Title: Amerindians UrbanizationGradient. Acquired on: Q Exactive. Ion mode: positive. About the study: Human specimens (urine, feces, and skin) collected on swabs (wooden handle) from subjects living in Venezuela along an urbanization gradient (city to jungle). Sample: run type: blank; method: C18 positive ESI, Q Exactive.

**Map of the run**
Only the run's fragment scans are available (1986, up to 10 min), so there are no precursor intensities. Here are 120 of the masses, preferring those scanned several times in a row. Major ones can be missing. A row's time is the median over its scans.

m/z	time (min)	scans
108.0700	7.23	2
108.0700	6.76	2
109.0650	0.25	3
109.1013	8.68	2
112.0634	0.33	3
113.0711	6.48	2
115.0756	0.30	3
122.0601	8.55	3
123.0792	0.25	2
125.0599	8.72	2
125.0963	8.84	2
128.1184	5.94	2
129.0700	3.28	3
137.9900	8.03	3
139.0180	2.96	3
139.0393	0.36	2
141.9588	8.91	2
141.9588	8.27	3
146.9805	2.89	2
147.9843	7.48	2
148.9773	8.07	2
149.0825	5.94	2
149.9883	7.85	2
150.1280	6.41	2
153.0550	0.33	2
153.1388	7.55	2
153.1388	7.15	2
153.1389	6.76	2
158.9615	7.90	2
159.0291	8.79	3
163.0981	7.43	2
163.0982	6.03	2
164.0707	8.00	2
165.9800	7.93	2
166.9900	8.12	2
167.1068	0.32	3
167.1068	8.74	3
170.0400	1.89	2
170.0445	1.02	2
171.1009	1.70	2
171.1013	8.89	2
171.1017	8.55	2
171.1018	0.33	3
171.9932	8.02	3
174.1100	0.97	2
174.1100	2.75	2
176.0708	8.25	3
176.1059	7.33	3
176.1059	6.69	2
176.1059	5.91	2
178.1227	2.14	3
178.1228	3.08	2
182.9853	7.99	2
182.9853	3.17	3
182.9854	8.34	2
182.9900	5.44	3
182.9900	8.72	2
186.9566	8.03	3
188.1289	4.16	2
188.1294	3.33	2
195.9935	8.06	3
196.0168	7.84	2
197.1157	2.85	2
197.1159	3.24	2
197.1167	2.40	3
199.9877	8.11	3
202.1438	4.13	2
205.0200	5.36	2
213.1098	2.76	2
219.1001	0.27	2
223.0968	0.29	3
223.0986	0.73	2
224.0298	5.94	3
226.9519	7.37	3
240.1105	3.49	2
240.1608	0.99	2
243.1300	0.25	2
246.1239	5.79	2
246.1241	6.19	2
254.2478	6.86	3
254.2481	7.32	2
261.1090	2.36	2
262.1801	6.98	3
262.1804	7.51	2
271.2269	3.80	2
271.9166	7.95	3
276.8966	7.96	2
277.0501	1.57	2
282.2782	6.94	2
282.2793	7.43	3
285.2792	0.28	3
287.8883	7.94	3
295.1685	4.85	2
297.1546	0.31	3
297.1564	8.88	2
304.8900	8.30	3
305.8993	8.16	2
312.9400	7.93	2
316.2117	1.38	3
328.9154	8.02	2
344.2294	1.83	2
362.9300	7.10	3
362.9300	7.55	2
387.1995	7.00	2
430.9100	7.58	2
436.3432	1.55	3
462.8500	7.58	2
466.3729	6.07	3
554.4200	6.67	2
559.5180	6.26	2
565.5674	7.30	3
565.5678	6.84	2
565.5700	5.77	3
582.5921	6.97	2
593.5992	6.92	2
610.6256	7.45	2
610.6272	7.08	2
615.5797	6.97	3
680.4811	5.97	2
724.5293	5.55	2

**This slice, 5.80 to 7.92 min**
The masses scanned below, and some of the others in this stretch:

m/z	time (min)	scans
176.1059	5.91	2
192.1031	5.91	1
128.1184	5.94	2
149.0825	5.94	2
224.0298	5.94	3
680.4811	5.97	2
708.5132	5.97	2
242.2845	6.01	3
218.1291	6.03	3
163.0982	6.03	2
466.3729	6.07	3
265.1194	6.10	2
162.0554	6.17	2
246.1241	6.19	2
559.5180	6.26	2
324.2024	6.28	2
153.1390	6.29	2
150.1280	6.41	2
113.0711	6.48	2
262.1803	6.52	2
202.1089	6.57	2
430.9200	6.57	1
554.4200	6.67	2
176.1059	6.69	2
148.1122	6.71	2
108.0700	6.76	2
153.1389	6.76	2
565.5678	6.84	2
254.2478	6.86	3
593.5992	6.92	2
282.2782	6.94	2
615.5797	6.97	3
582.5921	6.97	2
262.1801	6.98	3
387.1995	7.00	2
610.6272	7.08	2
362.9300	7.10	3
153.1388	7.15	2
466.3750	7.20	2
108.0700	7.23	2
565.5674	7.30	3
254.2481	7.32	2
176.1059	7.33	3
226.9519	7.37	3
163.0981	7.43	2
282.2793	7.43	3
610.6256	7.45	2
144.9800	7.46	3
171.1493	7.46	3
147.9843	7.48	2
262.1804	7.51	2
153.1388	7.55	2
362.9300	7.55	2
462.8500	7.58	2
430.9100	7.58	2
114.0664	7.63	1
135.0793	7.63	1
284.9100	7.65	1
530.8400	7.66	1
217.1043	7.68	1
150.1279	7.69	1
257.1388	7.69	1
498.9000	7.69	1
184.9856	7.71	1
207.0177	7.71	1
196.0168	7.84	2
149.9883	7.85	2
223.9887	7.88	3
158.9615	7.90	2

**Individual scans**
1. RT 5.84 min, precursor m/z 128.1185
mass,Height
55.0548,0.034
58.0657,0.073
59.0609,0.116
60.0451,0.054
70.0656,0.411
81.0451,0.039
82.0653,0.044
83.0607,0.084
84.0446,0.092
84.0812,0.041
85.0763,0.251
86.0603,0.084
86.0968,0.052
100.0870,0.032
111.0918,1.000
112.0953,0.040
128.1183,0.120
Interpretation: Composition C6H14N3+; not identified further.
Chance of each structure for C6H13N3 [M+H]+:
- 2-(2-methyl-4,5-dihydroimidazol-1-yl)ethanamine, CC1=NCCN1CCN (10%)
- not listed (90%)
Peaks:
- 58.0657 C3H8N+ loss of C3H6N2
- 59.0609 C2H7N2+ loss of C4H7N
- 70.0656 C4H8N+ loss of C2H6N2
- 82.0653 C5H8N+ loss of CH6N2
- 83.0607 C4H7N2+ loss of C2H7N
- 84.0812 C5H10N+ loss of CH4N2
- 85.0763 C4H9N2+ loss of C2H5N
- 86.0968 C5H12N+ loss of CH2N2
- 111.0918 C6H11N2+ loss of NH3
- 128.1183 precursor

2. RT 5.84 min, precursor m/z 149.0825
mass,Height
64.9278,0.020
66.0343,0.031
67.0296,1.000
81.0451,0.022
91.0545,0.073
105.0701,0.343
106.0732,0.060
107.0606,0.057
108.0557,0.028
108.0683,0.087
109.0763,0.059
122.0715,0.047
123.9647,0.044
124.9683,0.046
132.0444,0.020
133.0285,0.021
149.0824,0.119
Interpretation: Composition C7H9N4+; not identified further.
Chance of each structure for C7H8N4 [M+H]+:
- (2,6-dimethylpyrimidin-4-yl)cyanamide, Cc1cc(NC#N)nc(C)n1 (44%)
- (4,6-Dimethylpyrimidin-2-yl)cyanamide, Cc1cc(C)nc(NC#N)n1 (12%)
- 5,7-dimethyl-[1,2,4]triazolo[1,5-a]pyrimidine, Cc1cc(C)n2ncnc2n1 (9%)
- not listed (35%)
Peaks:
- 67.0296 C3H3N2+ loss of C4H6N2
- 107.0606 C6H7N2+ loss of CH2N2
- 109.0763 C6H9N2+ loss of CN2
- 122.0715 C6H8N3+ loss of HCN
- 149.0824 precursor

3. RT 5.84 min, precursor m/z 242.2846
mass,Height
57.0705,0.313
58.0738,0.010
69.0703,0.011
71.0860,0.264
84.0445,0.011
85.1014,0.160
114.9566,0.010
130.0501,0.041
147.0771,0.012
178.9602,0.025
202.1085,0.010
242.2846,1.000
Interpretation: Composition C16H36N+; not identified further. Likely class: Organonitrogen compounds. May be an in-source fragment.
Peaks:
- 57.0705 C4H9+
- 71.0860 C5H11+
- 85.1014 C6H13+
- 242.2846 precursor

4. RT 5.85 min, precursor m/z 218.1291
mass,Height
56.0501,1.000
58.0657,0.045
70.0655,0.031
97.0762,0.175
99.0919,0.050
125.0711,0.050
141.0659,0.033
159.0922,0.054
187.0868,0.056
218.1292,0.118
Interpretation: Putatively Noramidopyrine (C12H15N3O, [M+H]+): c1(-n2c(=O)c(NC)c(C)n2C)ccccc1 A positional isomer or stereoisomer could give the same spectrum. Belongs to Azoles.
Peaks:
- 56.0501 C3H6N+
- 58.0657 C3H8N+
- 70.0655 C4H8N+
- 97.0762 C5H9N2+
- 159.0922 C10H11N2+ loss of C2H5NO
- 218.1292 precursor

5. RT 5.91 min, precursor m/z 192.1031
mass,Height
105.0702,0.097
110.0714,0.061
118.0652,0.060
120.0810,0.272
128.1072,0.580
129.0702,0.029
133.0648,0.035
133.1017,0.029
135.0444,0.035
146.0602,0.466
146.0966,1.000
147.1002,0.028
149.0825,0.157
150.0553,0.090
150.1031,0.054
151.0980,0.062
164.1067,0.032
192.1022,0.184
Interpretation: Composition C11H14NO2+; not identified further.
Peaks:
- 105.0702 C8H9+ loss of C3H5NO2
- 118.0652 C8H8N+ loss of C3H6O2
- 120.0810 C8H10N+ loss of C3H4O2
- 146.0602 C9H8NO+ loss of C2H6O
- 146.0966 C10H12N+ loss of CH2O2
- 150.0553 C8H8NO2+ loss of C3H6
- 192.1022 precursor

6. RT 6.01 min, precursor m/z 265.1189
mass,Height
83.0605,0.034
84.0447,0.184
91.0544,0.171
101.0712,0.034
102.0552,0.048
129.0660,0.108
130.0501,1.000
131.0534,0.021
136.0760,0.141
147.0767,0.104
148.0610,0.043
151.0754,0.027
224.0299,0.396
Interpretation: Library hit: Phenylacetylglutamine; C13H16N2O4; [M+H]+; NC(=O)CCC(NC(=O)Cc1ccccc1)C(=O)O. A positional isomer or stereoisomer could give the same spectrum. Compound class: Organic acids and derivatives / Carboxylic acids and derivatives.
Peaks:
- 83.0605 C4H7N2+
- 84.0447 C4H6NO+
- 91.0544 C7H7+ benzyl/tropylium
- 101.0712 C4H9N2O+
- 102.0552 C4H8NO2+
- 129.0660 C5H9N2O2+
- 130.0501 C5H8NO3+ (*C(CCC(N)=O)C(=O)O)
- 136.0760 C8H10NO+ (*NC(=O)Cc1ccccc1)
- 147.0767 C5H11N2O3+ (*NC(CCC(N)=O)C(=O)O)

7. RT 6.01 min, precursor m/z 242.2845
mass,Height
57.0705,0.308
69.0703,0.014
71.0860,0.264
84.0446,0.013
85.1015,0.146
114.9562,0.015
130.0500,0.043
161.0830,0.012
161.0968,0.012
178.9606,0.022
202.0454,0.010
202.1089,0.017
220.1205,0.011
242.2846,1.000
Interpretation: Composition C16H36N+; not identified further. Likely class: Organonitrogen compounds.
Peaks:
- 57.0705 C4H9+
- 69.0703 C5H9+
- 71.0860 C5H11+
- 85.1015 C6H13+
- 242.2846 precursor

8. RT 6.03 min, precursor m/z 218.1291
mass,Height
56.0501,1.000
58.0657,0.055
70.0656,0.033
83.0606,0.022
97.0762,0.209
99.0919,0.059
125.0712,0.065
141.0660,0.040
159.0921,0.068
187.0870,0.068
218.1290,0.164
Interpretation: Neutral formula C12H15N3O ([M+H]+); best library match Noramidopyrine, SMILES CNc1c(C)n(C)n(-c2ccccc2)c1=O. Belongs to Organoheterocyclic compounds / Azoles.
Peaks:
- 56.0501 C3H6N+
- 58.0657 C3H8N+
- 70.0656 C4H8N+
- 83.0606 C4H7N2+
- 97.0762 C5H9N2+
- 159.0921 C10H11N2+ loss of C2H5NO
- 218.1290 precursor

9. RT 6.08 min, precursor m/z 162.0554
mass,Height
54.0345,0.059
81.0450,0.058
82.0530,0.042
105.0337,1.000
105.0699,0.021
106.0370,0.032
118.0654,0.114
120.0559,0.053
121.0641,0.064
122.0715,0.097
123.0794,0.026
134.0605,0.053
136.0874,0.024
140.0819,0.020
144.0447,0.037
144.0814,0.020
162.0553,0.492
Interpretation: Composition C9H8NO2+; not identified further.
Peaks:
- 54.0345 C3H4N+
- 105.0337 C7H5O+ loss of C2H3NO
- 118.0654 C8H8N+ loss of CO2
- 134.0605 C8H8NO+ loss of CO
- 162.0553 precursor

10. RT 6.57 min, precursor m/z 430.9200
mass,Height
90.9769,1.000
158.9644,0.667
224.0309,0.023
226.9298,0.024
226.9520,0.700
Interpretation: Likely inorganic or metal-containing ion.

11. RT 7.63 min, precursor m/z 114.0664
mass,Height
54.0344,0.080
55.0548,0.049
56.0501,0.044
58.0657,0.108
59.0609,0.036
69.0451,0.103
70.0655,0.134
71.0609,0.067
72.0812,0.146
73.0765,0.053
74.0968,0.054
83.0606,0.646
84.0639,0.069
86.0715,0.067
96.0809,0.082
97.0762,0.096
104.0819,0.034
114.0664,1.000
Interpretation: Likely formula C4H7N3O ([M+H]+, ion C4H8N3O+).

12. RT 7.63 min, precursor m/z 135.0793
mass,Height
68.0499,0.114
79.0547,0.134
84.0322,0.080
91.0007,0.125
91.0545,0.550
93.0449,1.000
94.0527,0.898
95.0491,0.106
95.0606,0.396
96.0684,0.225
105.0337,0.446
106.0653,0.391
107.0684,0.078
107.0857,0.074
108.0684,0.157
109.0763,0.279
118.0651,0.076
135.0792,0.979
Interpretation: Neutral losses: HCN to 108.0684. Small ions: 107.0857 C8H11+, 106.0653 C7H8N+, 95.0606 C5H7N2+, 95.0491 C6H7O+, 93.0449 C5H5N2+, 91.0545 C7H7+, 79.0547 C6H7+, 68.0499 C4H6N+.

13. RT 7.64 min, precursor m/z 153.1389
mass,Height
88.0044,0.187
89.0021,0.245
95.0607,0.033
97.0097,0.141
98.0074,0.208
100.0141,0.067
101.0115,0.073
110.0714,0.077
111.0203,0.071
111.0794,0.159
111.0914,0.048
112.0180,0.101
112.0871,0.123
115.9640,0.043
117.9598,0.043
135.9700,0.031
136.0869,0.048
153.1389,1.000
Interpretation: Composition C9H17N2+; not identified further. A better scan would help confirm this. Much of the strong signal is not assigned to this ion.

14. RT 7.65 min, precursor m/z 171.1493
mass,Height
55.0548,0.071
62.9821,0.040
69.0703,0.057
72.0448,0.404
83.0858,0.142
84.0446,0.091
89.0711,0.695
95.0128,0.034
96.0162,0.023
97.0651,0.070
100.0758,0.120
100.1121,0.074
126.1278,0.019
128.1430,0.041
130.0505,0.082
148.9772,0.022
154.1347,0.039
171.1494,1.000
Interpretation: [M+H]+ of C9H18N2O; a weak lead is 3-Cyclohexyl-1,1-dimethylurea, CN(C)C(=O)NC1CCCCC1 or something close to it.
Chance of each structure for C9H18N2O [M+H]+:
- 3-Cyclohexyl-1,1-dimethylurea, CN(C)C(=O)NC1CCCCC1 (45%)
- not listed (55%)
Peaks:
- 55.0548 C4H7+
- 69.0703 C5H9+
- 72.0448 C3H6NO+ loss of C6H13N
- 83.0858 C6H11+ loss of C3H8N2O
- 84.0446 C4H6NO+ loss of C5H13N
- 89.0711 C3H9N2O+ loss of C6H10
- 97.0651 C6H9O+ loss of C3H10N2
- 100.0758 C5H10NO+ loss of C4H9N
- 100.1121 C6H14N+ loss of C3H5NO
- 128.1430 C8H18N+ loss of HNCO
- 171.1494 precursor

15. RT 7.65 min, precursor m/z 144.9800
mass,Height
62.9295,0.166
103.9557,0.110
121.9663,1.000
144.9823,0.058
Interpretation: Likely inorganic or metal-containing ion. A better scan would help confirm this.

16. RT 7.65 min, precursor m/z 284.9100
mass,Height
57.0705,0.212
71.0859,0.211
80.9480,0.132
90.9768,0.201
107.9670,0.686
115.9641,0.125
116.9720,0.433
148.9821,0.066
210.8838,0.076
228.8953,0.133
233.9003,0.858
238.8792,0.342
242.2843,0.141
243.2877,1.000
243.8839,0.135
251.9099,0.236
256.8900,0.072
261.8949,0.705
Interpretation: Likely inorganic or metal-containing ion.

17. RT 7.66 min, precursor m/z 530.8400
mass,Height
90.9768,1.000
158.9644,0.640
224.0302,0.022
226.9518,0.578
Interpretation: Probably not a sample metabolite as such: salt cluster ion, C5H9O12Cl2Na7K+.

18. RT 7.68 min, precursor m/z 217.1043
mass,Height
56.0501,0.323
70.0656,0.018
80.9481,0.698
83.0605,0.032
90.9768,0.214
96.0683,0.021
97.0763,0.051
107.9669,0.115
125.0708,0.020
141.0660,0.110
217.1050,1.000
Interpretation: Likely inorganic or metal-containing ion. A better scan would help confirm this.

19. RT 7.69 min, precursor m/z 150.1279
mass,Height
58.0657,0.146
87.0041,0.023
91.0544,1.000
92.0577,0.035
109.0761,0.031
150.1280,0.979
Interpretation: Tentatively Benzyltrimethylammonium, C[N+](C)(C)Cc1ccccc1 (C10H16N, [M]+). Likely class: Benzene and substituted derivatives.
Chance of each structure for C10H16N [M]+:
- Benzyltrimethylammonium, C[N+](C)(C)Cc1ccccc1 (64%)
- not listed (36%)
Peaks:
- 58.0657 C3H8N+ loss of C7H8
- 91.0544 C7H7+ loss of C3H9N
- 150.1280 precursor

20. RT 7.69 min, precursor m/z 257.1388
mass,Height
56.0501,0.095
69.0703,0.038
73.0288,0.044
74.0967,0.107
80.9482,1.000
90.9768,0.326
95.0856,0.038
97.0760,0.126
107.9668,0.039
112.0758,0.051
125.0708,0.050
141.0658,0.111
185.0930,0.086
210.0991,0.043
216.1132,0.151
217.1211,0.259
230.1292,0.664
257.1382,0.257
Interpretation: Best ion formula, uncertain: C13H21O5+. This spectrum alone may not be enough to confirm it. Much of the strong signal is not assigned to this ion.

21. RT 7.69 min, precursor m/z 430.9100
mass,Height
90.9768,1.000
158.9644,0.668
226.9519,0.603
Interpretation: Likely salt cluster ion.

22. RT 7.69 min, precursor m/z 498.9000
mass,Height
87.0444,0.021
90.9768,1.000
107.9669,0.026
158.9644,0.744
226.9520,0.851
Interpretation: Likely salt cluster ion.

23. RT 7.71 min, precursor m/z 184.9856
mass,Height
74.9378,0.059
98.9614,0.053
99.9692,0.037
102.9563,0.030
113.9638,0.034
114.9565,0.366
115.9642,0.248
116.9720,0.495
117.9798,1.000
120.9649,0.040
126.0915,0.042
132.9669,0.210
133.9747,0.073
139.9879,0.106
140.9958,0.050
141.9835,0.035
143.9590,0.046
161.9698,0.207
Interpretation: Likely inorganic or metal-containing ion.

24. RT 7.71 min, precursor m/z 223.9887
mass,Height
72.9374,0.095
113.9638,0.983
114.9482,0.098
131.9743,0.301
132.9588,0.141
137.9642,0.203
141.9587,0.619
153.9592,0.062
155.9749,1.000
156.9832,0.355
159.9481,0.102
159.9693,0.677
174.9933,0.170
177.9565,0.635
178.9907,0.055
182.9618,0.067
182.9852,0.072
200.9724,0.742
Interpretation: Likely inorganic or metal-containing ion.

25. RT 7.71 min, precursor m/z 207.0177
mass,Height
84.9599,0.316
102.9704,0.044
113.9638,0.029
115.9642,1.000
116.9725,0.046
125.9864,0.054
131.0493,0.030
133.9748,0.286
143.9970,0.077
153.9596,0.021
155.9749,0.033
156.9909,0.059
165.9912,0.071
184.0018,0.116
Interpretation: Likely inorganic or metal-containing ion.

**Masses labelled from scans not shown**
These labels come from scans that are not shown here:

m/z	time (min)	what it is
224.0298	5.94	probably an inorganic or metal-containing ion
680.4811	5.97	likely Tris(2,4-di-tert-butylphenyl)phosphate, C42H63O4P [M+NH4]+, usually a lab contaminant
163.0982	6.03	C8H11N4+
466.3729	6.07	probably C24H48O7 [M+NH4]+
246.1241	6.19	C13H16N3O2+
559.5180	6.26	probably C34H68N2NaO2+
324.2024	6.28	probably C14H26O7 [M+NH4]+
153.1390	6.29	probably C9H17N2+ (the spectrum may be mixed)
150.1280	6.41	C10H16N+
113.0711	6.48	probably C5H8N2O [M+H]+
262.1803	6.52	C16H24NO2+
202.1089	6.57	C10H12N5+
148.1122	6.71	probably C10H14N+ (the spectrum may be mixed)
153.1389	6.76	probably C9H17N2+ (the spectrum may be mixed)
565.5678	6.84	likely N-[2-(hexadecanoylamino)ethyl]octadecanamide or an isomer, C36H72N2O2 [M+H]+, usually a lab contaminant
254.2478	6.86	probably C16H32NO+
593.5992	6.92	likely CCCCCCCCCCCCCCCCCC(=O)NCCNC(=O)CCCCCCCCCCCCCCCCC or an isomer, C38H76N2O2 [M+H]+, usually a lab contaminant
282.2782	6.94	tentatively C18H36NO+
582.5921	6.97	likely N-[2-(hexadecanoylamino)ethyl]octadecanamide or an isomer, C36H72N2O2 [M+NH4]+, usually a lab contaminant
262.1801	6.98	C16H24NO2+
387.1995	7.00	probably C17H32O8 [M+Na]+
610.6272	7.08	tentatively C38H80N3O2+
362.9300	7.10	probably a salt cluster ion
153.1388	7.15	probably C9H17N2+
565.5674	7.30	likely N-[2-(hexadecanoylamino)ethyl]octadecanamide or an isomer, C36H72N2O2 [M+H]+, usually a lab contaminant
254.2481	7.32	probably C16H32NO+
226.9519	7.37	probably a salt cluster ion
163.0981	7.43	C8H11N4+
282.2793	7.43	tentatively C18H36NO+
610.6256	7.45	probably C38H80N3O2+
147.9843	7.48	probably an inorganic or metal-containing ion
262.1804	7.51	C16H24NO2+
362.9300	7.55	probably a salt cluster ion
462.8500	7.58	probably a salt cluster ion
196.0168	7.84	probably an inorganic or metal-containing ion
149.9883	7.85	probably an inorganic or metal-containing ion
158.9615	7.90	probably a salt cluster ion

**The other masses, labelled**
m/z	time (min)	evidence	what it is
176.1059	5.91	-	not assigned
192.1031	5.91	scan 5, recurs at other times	C11H14NO2+ (perhaps background, or a peak's tail)
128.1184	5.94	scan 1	C6H14N3+
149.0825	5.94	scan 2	C7H9N4+
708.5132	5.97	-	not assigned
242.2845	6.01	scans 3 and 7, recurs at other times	C16H36N+ (perhaps background, or a peak's tail)
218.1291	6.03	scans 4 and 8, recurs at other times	putatively Noramidopyrine, C12H15N3O [M+H]+ (perhaps background, or a peak's tail)
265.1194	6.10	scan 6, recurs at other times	putatively Phenylacetylglutamine, C13H16N2O4 [M+H]+ (perhaps background, or a peak's tail)
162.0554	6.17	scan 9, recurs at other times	C9H8NO2+ (perhaps background, or a peak's tail)
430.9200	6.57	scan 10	probably an inorganic or metal-containing ion
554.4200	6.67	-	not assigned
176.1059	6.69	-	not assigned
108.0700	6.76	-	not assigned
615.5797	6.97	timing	probably [M+Na]+ of the molecule that gives 593.5992 (C38H76N2O2), usually a lab contaminant
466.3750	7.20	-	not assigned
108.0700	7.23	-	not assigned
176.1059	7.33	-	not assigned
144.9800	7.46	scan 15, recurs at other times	probably an inorganic or metal-containing ion (perhaps background, or a peak's tail)
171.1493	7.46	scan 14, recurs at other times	tentatively 3-Cyclohexyl-1,1-dimethylurea or an isomer, C9H18N2O [M+H]+ (perhaps background, or a peak's tail)
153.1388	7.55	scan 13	probably C9H17N2+ (the spectrum may be mixed)
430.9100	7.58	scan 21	probably a salt cluster ion
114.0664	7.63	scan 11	probably C4H7N3O [M+H]+
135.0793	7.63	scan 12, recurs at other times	not assigned (perhaps background, or a peak's tail)
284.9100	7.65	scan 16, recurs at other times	probably an inorganic or metal-containing ion (perhaps background, or a peak's tail)
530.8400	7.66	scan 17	probably a salt cluster ion
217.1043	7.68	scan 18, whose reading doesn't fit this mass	not assigned
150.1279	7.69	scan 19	tentatively Benzyltrimethylammonium, C10H16N [M]+, usually a lab contaminant
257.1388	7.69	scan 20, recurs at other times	tentatively C13H21O5+ (the spectrum may be mixed) (perhaps background, or a peak's tail)
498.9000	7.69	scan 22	probably a salt cluster ion
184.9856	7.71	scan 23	probably an inorganic or metal-containing ion
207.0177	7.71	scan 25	probably an inorganic or metal-containing ion
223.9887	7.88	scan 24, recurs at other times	probably an inorganic or metal-containing ion (perhaps background, or a peak's tail)

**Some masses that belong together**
- At 6.92 min, 2 masses probably come from one molecule, likely CCCCCCCCCCCCCCCCCC(=O)NCCNC(=O)CCCCCCCCCCCCCCCCC or an isomer (C38H76N2O2), usually a lab contaminant: 593.5992 [M+H]+ and 615.5797 [M+Na]+.